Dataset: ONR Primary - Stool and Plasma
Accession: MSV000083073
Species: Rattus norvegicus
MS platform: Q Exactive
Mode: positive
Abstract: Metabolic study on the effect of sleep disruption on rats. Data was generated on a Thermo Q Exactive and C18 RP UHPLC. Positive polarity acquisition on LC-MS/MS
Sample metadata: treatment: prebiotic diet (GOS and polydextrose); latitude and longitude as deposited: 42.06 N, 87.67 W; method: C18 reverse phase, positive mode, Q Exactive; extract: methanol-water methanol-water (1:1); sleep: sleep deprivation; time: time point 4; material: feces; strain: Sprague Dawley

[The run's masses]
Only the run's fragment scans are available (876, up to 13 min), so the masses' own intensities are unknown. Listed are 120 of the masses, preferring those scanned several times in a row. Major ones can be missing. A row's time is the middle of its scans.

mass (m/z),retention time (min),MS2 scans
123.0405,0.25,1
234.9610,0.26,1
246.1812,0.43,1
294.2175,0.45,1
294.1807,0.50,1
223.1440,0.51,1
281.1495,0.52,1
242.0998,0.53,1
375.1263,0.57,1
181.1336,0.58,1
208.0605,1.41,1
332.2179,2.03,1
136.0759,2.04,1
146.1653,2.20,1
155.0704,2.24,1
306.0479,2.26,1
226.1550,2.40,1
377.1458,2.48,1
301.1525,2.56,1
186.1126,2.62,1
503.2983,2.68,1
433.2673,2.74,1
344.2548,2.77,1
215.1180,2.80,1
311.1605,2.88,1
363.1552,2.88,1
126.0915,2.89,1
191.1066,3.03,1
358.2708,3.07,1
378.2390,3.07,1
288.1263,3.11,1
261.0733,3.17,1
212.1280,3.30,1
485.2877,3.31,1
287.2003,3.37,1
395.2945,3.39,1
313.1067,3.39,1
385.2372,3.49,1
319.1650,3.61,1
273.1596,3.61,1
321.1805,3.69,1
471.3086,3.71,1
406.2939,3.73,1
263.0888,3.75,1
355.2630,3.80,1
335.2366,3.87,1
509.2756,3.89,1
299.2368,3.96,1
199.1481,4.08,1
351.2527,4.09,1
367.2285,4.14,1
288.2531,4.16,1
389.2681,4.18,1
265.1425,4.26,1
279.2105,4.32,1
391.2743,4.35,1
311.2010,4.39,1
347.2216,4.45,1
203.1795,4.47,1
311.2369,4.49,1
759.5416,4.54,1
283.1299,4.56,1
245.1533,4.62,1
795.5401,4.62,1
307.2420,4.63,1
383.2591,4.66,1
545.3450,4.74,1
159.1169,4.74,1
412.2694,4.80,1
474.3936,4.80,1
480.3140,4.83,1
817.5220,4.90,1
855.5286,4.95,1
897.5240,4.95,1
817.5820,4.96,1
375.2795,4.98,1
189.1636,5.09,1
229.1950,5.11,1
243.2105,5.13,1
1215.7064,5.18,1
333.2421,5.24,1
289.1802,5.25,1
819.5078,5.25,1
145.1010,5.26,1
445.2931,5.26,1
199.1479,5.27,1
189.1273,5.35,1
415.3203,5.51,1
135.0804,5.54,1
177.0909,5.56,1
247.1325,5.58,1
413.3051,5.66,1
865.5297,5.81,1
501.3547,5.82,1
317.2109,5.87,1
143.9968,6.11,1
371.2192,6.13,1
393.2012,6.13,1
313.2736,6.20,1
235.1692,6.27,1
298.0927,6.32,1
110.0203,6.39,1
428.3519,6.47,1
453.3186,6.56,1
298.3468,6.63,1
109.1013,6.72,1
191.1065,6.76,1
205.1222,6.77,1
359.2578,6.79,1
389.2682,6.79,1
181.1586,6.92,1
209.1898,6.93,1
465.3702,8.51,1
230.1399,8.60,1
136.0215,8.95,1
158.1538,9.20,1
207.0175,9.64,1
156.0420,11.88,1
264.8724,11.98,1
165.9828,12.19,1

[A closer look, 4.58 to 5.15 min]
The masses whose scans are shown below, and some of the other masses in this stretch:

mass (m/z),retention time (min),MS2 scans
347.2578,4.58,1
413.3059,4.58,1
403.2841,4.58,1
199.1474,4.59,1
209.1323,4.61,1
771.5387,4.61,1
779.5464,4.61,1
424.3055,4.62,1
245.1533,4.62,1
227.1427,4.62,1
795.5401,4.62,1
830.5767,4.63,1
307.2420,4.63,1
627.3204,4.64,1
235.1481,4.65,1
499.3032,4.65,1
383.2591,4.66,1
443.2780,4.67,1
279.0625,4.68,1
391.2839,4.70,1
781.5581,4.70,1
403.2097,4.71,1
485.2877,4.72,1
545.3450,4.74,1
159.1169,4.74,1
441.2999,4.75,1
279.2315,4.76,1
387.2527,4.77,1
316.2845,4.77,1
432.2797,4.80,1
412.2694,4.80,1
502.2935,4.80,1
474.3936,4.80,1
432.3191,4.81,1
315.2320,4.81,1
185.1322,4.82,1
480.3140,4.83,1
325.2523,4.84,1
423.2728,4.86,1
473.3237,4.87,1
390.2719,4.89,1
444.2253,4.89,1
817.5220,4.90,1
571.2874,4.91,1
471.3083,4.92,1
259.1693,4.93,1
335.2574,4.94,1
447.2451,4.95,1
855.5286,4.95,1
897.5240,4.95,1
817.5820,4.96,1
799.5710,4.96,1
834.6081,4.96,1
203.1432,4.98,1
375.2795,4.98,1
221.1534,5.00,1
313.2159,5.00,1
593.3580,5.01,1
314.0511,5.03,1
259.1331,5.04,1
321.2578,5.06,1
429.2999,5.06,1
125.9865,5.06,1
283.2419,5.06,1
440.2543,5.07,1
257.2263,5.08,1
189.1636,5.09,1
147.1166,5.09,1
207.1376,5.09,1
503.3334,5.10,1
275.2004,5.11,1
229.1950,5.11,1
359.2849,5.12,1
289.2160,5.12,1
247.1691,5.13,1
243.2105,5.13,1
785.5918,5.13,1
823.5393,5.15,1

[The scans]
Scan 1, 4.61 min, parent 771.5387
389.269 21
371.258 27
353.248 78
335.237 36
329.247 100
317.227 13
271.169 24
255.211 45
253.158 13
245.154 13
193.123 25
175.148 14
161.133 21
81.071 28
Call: Low-mass fragments fit 161.133 C12H17+, 81.071 C6H9+. Formula: undetermined. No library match.

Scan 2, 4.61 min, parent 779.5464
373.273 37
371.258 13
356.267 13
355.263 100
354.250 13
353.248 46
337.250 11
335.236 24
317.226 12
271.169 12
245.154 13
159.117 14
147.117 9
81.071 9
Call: Low-mass fragments fit 159.117 C12H15+, 147.117 C11H15+. Formula: undetermined. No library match.

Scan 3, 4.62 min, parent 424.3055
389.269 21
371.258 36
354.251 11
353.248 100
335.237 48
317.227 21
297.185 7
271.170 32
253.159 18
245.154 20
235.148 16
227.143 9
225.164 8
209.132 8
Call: [M+NH4]+ of C24H38O5; best candidate, uncertain: 7-Ketodeoxycholic acid, CC(CCC(=O)O)C1CCC2C3C(=O)CC4CC(O)CCC4(C)C3CC(O)C12C. (p = 0.67). Class: Steroids and steroid derivatives.
Assigned peaks:
  389.269 = C24H37O4+ loss of H2O + NH3
  371.258 = C24H35O3+ loss of 2 H2O + NH3
  353.248 = C24H33O2+
  335.237 = C24H31O+
  227.143 = C16H19O+
  225.164 = C17H21+
  209.132 = C16H17+
Possible structures for C24H38O5 [M+NH4]+ (probability):
  7-Ketodeoxycholic acid, CC(CCC(=O)O)C1CCC2C3C(=O)CC4CC(O)CCC4(C)C3CC(O)C12C: 67%
  something else: 33%

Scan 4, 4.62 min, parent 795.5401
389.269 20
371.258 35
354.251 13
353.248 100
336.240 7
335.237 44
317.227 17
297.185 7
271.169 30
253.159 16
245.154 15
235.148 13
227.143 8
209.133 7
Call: Ion formula probably C48H75O9+. This ion alone may not settle the call. (p = 0.67).
Assigned peaks:
  389.269 = C24H37O4+
  371.258 = C24H35O3+
  353.248 = C24H33O2+
  335.237 = C24H31O+
  317.227 = C24H29+
  297.185 = C20H25O2+
  271.169 = C18H23O2+
  253.159 = C18H21O+
  245.154 = C16H21O2+
  235.148 = C18H19+
  227.143 = C16H19O+
  209.133 = C16H17+

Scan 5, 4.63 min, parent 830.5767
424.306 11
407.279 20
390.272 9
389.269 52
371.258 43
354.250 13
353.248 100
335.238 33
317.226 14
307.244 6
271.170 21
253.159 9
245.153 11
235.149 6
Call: Comes out with scan 3, and together they fit one molecule, C24H38O5, as [M+NH4]+ there and [2M+NH4]+ here. That would make the ion C48H80NO10+.
Assigned peaks:
  424.306 = C24H42NO5+
  389.269 = C24H37O4+
  371.258 = C24H35O3+
  353.248 = C24H33O2+
  335.238 = C24H31O+
  317.226 = C24H29+
  271.170 = C18H23O2+
  253.159 = C18H21O+
  245.153 = C16H21O2+
  235.149 = C18H19+

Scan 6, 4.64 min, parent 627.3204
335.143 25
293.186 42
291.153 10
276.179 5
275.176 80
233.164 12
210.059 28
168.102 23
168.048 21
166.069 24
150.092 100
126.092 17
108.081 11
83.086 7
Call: Ion formula probably C33H47N4O6S+. (p = 0.81).
Assigned peaks:
  293.186 = C16H25N2O3+
  291.153 = C16H23N2OS+
  275.176 = C16H23N2O2+
  233.164 = C14H21N2O+
  210.059 = C10H12NO2S+
  168.102 = C9H14NO2+
  168.048 = C8H10NOS+
  166.069 = C9H12NS+
  150.092 = C9H12NO+
  126.092 = C7H12NO+
  108.081 = C7H10N+
  83.086 = C6H11+

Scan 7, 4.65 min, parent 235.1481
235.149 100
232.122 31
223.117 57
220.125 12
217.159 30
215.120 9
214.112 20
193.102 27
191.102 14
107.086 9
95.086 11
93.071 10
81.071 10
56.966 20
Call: Losses from the precursor: C3H6 to 193.102. Low-mass fragments fit 107.086 C8H11+, 95.086 C7H11+, 93.071 C7H9+. Formula: undetermined. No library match.

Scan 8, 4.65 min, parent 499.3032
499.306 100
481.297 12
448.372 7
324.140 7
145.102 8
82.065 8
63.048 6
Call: Ion formula probably C28H44NaO6+. This scan alone may not settle the call.

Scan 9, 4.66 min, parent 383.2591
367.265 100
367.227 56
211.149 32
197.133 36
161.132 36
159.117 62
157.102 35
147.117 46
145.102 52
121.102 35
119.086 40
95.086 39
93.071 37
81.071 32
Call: Ion formula probably C25H35O3+. (p = 0.72).
Assigned peaks:
  367.227 = C24H31O3+ loss of CH4
  211.149 = C16H19+
  197.133 = C15H17+
  161.132 = C12H17+
  159.117 = C12H15+
  157.102 = C12H13+
  147.117 = C11H15+
  145.102 = C11H13+
  121.102 = C9H13+
  119.086 = C9H11+
  95.086 = C7H11+
  93.071 = C7H9+
  81.071 = C6H9+

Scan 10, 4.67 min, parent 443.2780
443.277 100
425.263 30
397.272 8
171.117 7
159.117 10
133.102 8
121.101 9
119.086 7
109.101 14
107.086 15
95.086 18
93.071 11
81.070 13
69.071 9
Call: Low-mass fragments fit 171.117 C13H15+, 159.117 C12H15+, 133.102 C10H13+, 121.101 C9H13+, 119.086 C9H11+, 109.101 C8H13+, 107.086 C8H11+, 95.086 C7H11+, 93.071 C7H9+, 81.070 C6H9+. Formula: undetermined. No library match.

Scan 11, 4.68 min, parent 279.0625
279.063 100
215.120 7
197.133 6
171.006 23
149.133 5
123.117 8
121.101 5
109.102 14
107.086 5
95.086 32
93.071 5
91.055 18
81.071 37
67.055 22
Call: Low-mass fragments fit 123.117 C9H15+, 121.101 C9H13+, 109.102 C8H13+, 107.086 C8H11+, 95.086 C7H11+. Formula: undetermined. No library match.

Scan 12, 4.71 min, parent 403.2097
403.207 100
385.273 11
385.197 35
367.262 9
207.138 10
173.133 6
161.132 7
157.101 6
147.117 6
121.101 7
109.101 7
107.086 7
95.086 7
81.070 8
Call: Low-mass fragments fit 173.133 C13H17+, 161.132 C12H17+, 147.117 C11H15+, 121.101 C9H13+, 109.101 C8H13+, 107.086 C8H11+, 95.086 C7H11+, 81.070 C6H9+. Formula: undetermined. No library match.

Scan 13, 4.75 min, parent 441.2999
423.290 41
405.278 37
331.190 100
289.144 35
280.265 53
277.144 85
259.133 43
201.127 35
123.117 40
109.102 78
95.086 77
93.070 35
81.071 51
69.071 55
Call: Ion formula probably C28H41O4+. (p = 0.76).
Assigned peaks:
  423.290 = C28H39O3+ loss of H2O
  289.144 = C17H21O4+
  277.144 = C16H21O4+
  259.133 = C16H19O3+
  201.127 = C14H17O+
  123.117 = C9H15+
  109.102 = C8H13+
  95.086 = C7H11+
  93.070 = C7H9+
  81.071 = C6H9+
  69.071 = C5H9+

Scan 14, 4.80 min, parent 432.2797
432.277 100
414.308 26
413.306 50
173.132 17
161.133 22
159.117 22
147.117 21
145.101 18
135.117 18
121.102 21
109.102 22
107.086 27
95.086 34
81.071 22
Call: Likely formula C24H40O5 ([M+Na]+, ion C24H40NaO5+). The selected precursor is its M+1 isotope peak. (p = 0.74)

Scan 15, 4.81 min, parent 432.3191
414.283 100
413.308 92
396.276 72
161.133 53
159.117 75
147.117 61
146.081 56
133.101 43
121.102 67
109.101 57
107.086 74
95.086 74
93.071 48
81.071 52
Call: Ion formula probably C27H43O4+. The selected precursor is its M+1 isotope peak. (p = 0.81)

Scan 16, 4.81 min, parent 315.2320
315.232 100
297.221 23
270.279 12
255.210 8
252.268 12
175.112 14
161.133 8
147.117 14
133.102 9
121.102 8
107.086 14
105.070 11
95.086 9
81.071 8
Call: Ion formula C21H31O2+; adduct and structure open. (p = 1.00). Class: Steroids and steroid derivatives.
Assigned peaks:
  315.232 = C21H31O2+ (precursor)
  255.210 = C19H27+ loss of C2H4O2
  175.112 = C12H15O+
  161.133 = C12H17+
  147.117 = C11H15+
  133.102 = C10H13+
  121.102 = C9H13+
  107.086 = C8H11+
  105.070 = C8H9+
  95.086 = C7H11+
  81.071 = C6H9+
Possible structures (probability):
  Alfaxalone, CC(=O)C1CCC2C3CCC4CC(O)CCC4(C)C3C(=O)CC12C as [M+H-H2O]+: 28%
  16-Dehydropregnenolone, CC(=O)C1=CCC2C3CC=C4CC(O)CCC4(C)C3CCC12C as [M+H]+: 9%
  17alpha-hydroxypregnenolone, CC(=O)C1(O)CCC2C3CC=C4CC(O)CCC4(C)C3CCC21C as [M+H-H2O]+: 9%
  CC(=O)C1=CCC2C3CCC4CCCCC4(C)C3C(=O)CC12C as [M+H]+: 8%
  something else: 46%

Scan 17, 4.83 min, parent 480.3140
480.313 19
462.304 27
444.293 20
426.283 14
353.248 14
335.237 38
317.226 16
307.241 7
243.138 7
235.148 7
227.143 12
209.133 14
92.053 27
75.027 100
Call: Tentatively CSCCNC(=O)CCC(C)C1CCC2C3C(=O)CC4CC(O)CCC4(C)C3CC(O)C12C or a related isomer (C27H45NO4S, [M+H]+). (p = 0.52). Class: Steroids and steroid derivatives.
Assigned peaks:
  480.313 = C27H46NO4S+ (precursor)
  462.304 = C27H44NO3S+ loss of H2O
  444.293 = C27H42NO2S+ loss of 2 H2O
  426.283 = C27H40NOS+ loss of 3 H2O
  353.248 = C24H33O2+
  335.237 = C24H31O+
  317.226 = C24H29+
  243.138 = C16H19O2+
  235.148 = C18H19+
  227.143 = C16H19O+
  209.133 = C16H17+
  92.053 = C3H10NS+
  75.027 = C3H7S+
Possible structures for C27H45NO4S [M+H]+ (probability):
  CSCCNC(=O)CCC(C)C1CCC2C3C(=O)CC4CC(O)CCC4(C)C3CC(O)C12C: 32%
  something else: 68%

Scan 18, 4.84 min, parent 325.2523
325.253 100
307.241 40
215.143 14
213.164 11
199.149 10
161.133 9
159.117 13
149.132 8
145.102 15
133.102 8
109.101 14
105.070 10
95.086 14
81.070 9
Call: Ion formula C23H33O+; adduct and structure open. (p = 0.98).
Assigned peaks:
  325.253 = C23H33O+ (precursor)
  215.143 = C15H19O+
  213.164 = C16H21+
  199.149 = C15H19+
  161.133 = C12H17+
  159.117 = C12H15+
  149.132 = C11H17+
  145.102 = C11H13+
  133.102 = C10H13+
  109.101 = C8H13+
  105.070 = C8H9+
  95.086 = C7H11+
  81.070 = C6H9+
Possible structures (probability):
  CC12CCC(O)CC1=CCC1C2CCC2(C)C1CC1CCCC(=O)C12 as [M+H-H2O]+: 6%
  CC12CCC(O)CC1CCC1C2CCC23CC4CC4C(=O)C2CCC13 as [M+H-H2O]+: 5%
  CC12CCC3C(C(=O)CC4CC(O)CCC43C)C1CCC2CCCC=O as [M+H-2H2O]+: 3%
  something else: 86%

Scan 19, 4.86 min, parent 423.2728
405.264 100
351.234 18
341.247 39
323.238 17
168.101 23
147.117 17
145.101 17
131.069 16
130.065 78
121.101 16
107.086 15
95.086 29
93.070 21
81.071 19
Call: Likely formula C24H38O6 ([M+H]+, ion C24H39O6+). This scan alone may not settle the call. (p = 0.88).
Assigned peaks:
  405.264 = C24H37O5+ loss of H2O
  341.247 = C23H33O2+
  323.238 = C23H31O+
  147.117 = C11H15+
  145.101 = C11H13+
  121.101 = C9H13+
  107.086 = C8H11+
  95.086 = C7H11+
  93.070 = C7H9+
  81.071 = C6H9+

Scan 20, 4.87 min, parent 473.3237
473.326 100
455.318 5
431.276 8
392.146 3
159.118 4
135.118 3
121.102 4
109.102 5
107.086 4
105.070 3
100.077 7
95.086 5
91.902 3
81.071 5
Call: Ion formula probably C27H46NaO5+. (p = 0.55).
Assigned peaks:
  473.326 = C27H46NaO5+ (precursor)
  159.118 = C12H15+
  135.118 = C10H15+
  121.102 = C9H13+
  109.102 = C8H13+
  107.086 = C8H11+
  105.070 = C8H9+
  95.086 = C7H11+
  81.071 = C6H9+

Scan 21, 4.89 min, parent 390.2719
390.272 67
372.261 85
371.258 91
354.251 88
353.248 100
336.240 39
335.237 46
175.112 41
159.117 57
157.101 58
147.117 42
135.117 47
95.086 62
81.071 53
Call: Tentatively 3,6-Diketocholanic acid, CC(CCC(=O)O)C1CCC2C3CC(=O)C4CC(=O)CCC4(C)C3CCC12C or a related isomer (C24H36O4, [M+H]+). (p = 0.51) Class: Steroids and steroid derivatives. The selected precursor is its M+1 isotope peak.

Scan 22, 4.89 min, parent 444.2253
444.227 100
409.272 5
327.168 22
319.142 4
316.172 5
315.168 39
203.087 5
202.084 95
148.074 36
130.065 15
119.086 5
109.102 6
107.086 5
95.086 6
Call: Ion formula probably C25H31N3NaO3+. This scan alone may not settle the call. (p = 0.87).
Assigned peaks:
  444.227 = C25H31N3NaO3+ (precursor)
  327.168 = C17H24N2NaO3+
  319.142 = C18H20N2NaO2+
  315.168 = C16H24N2NaO3+
  202.084 = C10H13NNaO2+
  148.074 = C7H11NNaO+
  130.065 = C9H8N+
  119.086 = C9H11+
  109.102 = C8H13+
  107.086 = C8H11+
  95.086 = C7H11+

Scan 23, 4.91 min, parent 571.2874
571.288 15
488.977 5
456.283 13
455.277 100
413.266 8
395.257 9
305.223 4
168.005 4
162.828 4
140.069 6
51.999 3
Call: Ion formula probably C30H44NaO9+. (p = 0.65).
Assigned peaks:
  571.288 = C30H44NaO9+ (precursor)
  455.277 = C26H40NaO5+
  413.266 = C24H38NaO4+
  395.257 = C24H36NaO3+

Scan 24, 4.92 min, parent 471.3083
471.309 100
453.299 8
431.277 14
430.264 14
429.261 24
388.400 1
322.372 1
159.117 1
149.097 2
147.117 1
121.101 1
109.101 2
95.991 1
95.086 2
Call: Ion formula probably C27H44NaO5+. This scan alone may not settle the call. (p = 0.73).
Assigned peaks:
  471.309 = C27H44NaO5+ (precursor)
  453.299 = C27H42NaO4+ loss of H2O
  431.277 = C24H40NaO5+ loss of C3H4
  429.261 = C24H38NaO5+ loss of C3H6
  159.117 = C12H15+
  149.097 = C10H13O+
  147.117 = C11H15+
  121.101 = C9H13+
  109.101 = C8H13+
  95.086 = C7H11+

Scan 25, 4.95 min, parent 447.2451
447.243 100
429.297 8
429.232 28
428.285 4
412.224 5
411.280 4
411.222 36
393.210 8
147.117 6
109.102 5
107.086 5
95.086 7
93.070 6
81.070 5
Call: Low-mass fragments fit 147.117 C11H15+, 109.102 C8H13+, 107.086 C8H11+, 95.086 C7H11+, 93.070 C7H9+, 81.070 C6H9+. Formula: undetermined. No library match.

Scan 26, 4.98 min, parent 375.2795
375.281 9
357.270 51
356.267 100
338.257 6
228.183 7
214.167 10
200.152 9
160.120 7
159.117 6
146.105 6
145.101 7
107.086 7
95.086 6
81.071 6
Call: Losses from the precursor: H2O to 357.270. Low-mass fragments fit 159.117 C12H15+, 145.101 C11H13+, 107.086 C8H11+, 95.086 C7H11+, 81.071 C6H9+. Formula: undetermined. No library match.

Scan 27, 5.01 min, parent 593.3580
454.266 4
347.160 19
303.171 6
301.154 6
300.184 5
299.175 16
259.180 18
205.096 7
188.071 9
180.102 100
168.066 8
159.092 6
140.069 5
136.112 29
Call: Ion formula probably C35H49N2O6+. (p = 0.59).
Assigned peaks:
  347.160 = C18H23N2O5+
  303.171 = C17H23N2O3+
  188.071 = C11H10NO2+
  180.102 = C10H14NO2+
  168.066 = C8H10NO3+
  159.092 = C10H11N2+
  136.112 = C9H14N+

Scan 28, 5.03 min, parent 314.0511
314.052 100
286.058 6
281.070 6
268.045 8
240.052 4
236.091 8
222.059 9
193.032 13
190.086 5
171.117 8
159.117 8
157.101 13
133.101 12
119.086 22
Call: Ion formula probably C13H16NO4S2+. This scan alone may not settle the call. (p = 0.69).
Assigned peaks:
  314.052 = C13H16NO4S2+ (precursor)
  286.058 = C12H16NO3S2+ loss of CO
  240.052 = C11H14NOS2+ loss of C2H2O3
  236.091 = C12H14NO4+ loss of CH2S2
  222.059 = C11H12NO2S+ loss of C2H4O2S
  193.032 = C10H9O2S+
  190.086 = C11H12NO2+
  171.117 = C13H15+
  159.117 = C12H15+
  157.101 = C12H13+
  133.101 = C10H13+
  119.086 = C9H11+
Possible structures for C13H15NO4S2 [M+H]+ (probability):
  Rentiapril, O=C(O)C1CSC(c2ccccc2O)N1C(=O)CCS: 18%
  something else: 82%

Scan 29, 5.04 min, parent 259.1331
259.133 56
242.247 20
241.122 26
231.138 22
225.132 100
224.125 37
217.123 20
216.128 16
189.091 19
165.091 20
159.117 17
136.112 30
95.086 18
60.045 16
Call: Ion formula probably C16H19O3+.

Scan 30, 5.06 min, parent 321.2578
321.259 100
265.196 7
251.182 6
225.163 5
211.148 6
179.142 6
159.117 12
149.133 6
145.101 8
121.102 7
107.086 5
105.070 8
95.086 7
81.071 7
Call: Ion formula probably C24H33+. This scan alone may not settle the call. (p = 0.85).
Assigned peaks:
  321.259 = C24H33+ (precursor)
  265.196 = C20H25+ loss of C4H8
  225.163 = C17H21+ loss of C7H12
  211.148 = C16H19+
  159.117 = C12H15+
  149.133 = C11H17+
  145.101 = C11H13+
  121.102 = C9H13+
  107.086 = C8H11+
  105.070 = C8H9+
  95.086 = C7H11+
  81.071 = C6H9+
Possible structures for C24H36O2 [M+H-2H2O]+ (probability):
  CC12CCC(O)CC1=CC(O)C1C2CCC2(C)C(C3=CCCC3)CCC12: 26%
  CC#CC(C)(O)C1CCC2C3CC=C4CC(O)CCC4(C)C3CCC21C: 5%
  CC12CCC(C3=CCCC3)CC1=CC(O)C1C2CCC2(C)C(O)CCC12: 5%
  C=CCC1(O)CC2C3CC=C4CC(O)CCC4(C)C3CCC2(C)C1=CC: 3%
  something else: 61%

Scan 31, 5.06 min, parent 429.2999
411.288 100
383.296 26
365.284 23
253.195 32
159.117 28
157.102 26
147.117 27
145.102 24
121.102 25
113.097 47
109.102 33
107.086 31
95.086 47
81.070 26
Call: Ion formula C27H41O4+; adduct and structure open. (p = 1.00).
Assigned peaks:
  383.296 = C26H39O2+ loss of CH2O2
  365.284 = C26H37O+ loss of CH2O2 + H2O
  253.195 = C19H25+
  159.117 = C12H15+
  157.102 = C12H13+
  147.117 = C11H15+
  145.102 = C11H13+
  121.102 = C9H13+
  113.097 = C7H13O+
  109.102 = C8H13+
  107.086 = C8H11+
  95.086 = C7H11+
  81.070 = C6H9+

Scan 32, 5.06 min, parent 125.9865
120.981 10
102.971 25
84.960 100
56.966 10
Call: Reads as calcium adduct ion (CaC3H4NO2+). (p = 0.65)

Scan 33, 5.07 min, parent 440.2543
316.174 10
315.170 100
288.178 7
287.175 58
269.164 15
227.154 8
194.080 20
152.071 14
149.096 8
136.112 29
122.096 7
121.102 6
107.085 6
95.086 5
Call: Ion formula probably C25H34N3O4+. This ion alone may not settle the call. (p = 0.75).
Assigned peaks:
  315.170 = C18H23N2O3+
  287.175 = C17H23N2O2+
  227.154 = C15H19N2+
  152.071 = C8H10NO2+
  149.096 = C10H13O+
  136.112 = C9H14N+
  122.096 = C8H12N+
  121.102 = C9H13+
  107.085 = C8H11+
  95.086 = C7H11+

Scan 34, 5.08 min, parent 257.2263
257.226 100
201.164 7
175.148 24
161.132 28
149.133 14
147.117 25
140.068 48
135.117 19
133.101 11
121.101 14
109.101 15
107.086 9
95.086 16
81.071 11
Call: Ion formula C19H29+; adduct and structure open. (p = 1.00).
Assigned peaks:
  257.226 = C19H29+ (precursor)
  201.164 = C15H21+ loss of C4H8
  175.148 = C13H19+ loss of C6H10
  161.132 = C12H17+ loss of C7H12
  149.133 = C11H17+
  147.117 = C11H15+
  135.117 = C10H15+
  133.101 = C10H13+
  121.101 = C9H13+
  109.101 = C8H13+
  107.086 = C8H11+
  95.086 = C7H11+
  81.071 = C6H9+
Possible structures (probability):
  Androstane-3,17-diol, CC12CCC3C(CCC4CC(O)CCC43C)C1CCC2O as [M+H-2H2O]+: 17%
  CC12CCCC1C1CC=C3CC(O)CCC3(C)C1CC2 as [M+H-H2O]+: 9%
  CC12CCCC=C1CCC1C2CCC2(C)C(O)CCC12 as [M+H-H2O]+: 9%
  something else: 65%

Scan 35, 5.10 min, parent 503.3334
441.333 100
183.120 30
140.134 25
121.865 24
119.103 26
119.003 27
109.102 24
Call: Ion formula probably C28H48NaO6+. This scan alone may not settle the call.

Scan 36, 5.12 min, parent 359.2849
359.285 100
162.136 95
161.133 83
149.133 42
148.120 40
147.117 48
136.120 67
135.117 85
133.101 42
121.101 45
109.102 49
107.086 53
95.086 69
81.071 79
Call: Low-mass fragments fit 149.133 C11H17+, 147.117 C11H15+, 135.117 C10H15+, 133.101 C10H13+, 121.101 C9H13+, 109.102 C8H13+, 107.086 C8H11+, 95.086 C7H11+, 81.071 C6H9+. Formula: undetermined. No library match.

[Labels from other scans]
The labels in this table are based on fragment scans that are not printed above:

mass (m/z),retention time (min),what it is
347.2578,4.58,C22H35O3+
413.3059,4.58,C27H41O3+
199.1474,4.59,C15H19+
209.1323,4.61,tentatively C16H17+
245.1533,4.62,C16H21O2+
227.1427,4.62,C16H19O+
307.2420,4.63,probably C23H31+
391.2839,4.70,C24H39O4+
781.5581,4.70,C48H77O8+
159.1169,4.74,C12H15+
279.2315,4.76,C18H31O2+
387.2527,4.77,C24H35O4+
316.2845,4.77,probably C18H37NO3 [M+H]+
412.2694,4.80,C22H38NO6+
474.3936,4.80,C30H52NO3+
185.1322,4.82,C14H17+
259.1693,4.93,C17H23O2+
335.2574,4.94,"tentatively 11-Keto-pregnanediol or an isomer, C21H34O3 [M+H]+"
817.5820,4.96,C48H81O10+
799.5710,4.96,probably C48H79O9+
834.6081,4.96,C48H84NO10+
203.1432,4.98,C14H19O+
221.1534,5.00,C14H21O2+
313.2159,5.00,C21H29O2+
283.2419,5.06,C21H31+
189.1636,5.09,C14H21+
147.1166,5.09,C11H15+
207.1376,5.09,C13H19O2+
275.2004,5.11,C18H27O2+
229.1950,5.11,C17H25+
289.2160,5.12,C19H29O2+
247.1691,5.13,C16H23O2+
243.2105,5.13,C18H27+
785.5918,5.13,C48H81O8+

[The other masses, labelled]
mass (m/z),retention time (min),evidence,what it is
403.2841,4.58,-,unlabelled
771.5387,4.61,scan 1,unlabelled
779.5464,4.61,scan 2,unlabelled
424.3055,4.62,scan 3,"tentatively 7-Ketodeoxycholic acid, C24H38O5 [M+NH4]+"
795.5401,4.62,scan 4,tentatively C48H75O9+
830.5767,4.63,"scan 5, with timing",probably [2M+NH4]+ of the molecule that gives 424.3055 (tentatively 7-Ketodeoxycholic acid)
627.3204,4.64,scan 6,tentatively C33H47N4O6S+
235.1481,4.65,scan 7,unlabelled
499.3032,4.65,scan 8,tentatively C28H44NaO6+
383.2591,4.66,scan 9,tentatively C25H35O3+
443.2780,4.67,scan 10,unlabelled
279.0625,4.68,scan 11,unlabelled
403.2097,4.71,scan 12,unlabelled
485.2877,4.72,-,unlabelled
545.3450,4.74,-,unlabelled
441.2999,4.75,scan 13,tentatively C28H41O4+
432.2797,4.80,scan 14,perhaps an isotope peak of C24H40NaO5+
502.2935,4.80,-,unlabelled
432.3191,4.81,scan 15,perhaps an isotope peak of C27H43O4+
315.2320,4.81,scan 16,C21H31O2+
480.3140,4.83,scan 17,"tentatively CSCCNC(=O)CCC(C)C1CCC2C3C(=O)CC4CC(O)CCC4(C)C3CC(O)C12C or an isomer, C27H45NO4S [M+H]+"
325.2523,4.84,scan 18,C23H33O+
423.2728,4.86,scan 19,probably C24H38O6 [M+H]+
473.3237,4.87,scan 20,tentatively C27H46NaO5+
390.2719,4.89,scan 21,perhaps an isotope peak of C24H37O4+
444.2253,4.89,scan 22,tentatively C25H31N3NaO3+
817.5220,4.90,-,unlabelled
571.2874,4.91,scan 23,tentatively C30H44NaO9+
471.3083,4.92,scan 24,tentatively C27H44NaO5+
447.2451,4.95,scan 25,unlabelled
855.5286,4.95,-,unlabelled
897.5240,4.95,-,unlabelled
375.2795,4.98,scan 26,unlabelled
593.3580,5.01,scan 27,tentatively C35H49N2O6+
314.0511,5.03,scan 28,tentatively C13H16NO4S2+
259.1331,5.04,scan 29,tentatively C16H19O3+
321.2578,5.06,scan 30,tentatively C24H33+
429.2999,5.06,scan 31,C27H41O4+
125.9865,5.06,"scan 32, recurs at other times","probably a calcium adduct ion (perhaps background, or a peak's tail)"
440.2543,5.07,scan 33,tentatively C25H34N3O4+
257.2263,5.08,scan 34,C19H29+
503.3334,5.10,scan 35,tentatively C28H48NaO6+
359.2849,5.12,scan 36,unlabelled
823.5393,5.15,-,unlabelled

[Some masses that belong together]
- At 4.62 min, 2 masses probably come from one molecule, tentatively 7-Ketodeoxycholic acid (C24H38O5): 424.3055 [M+NH4]+ and 830.5767 [2M+NH4]+.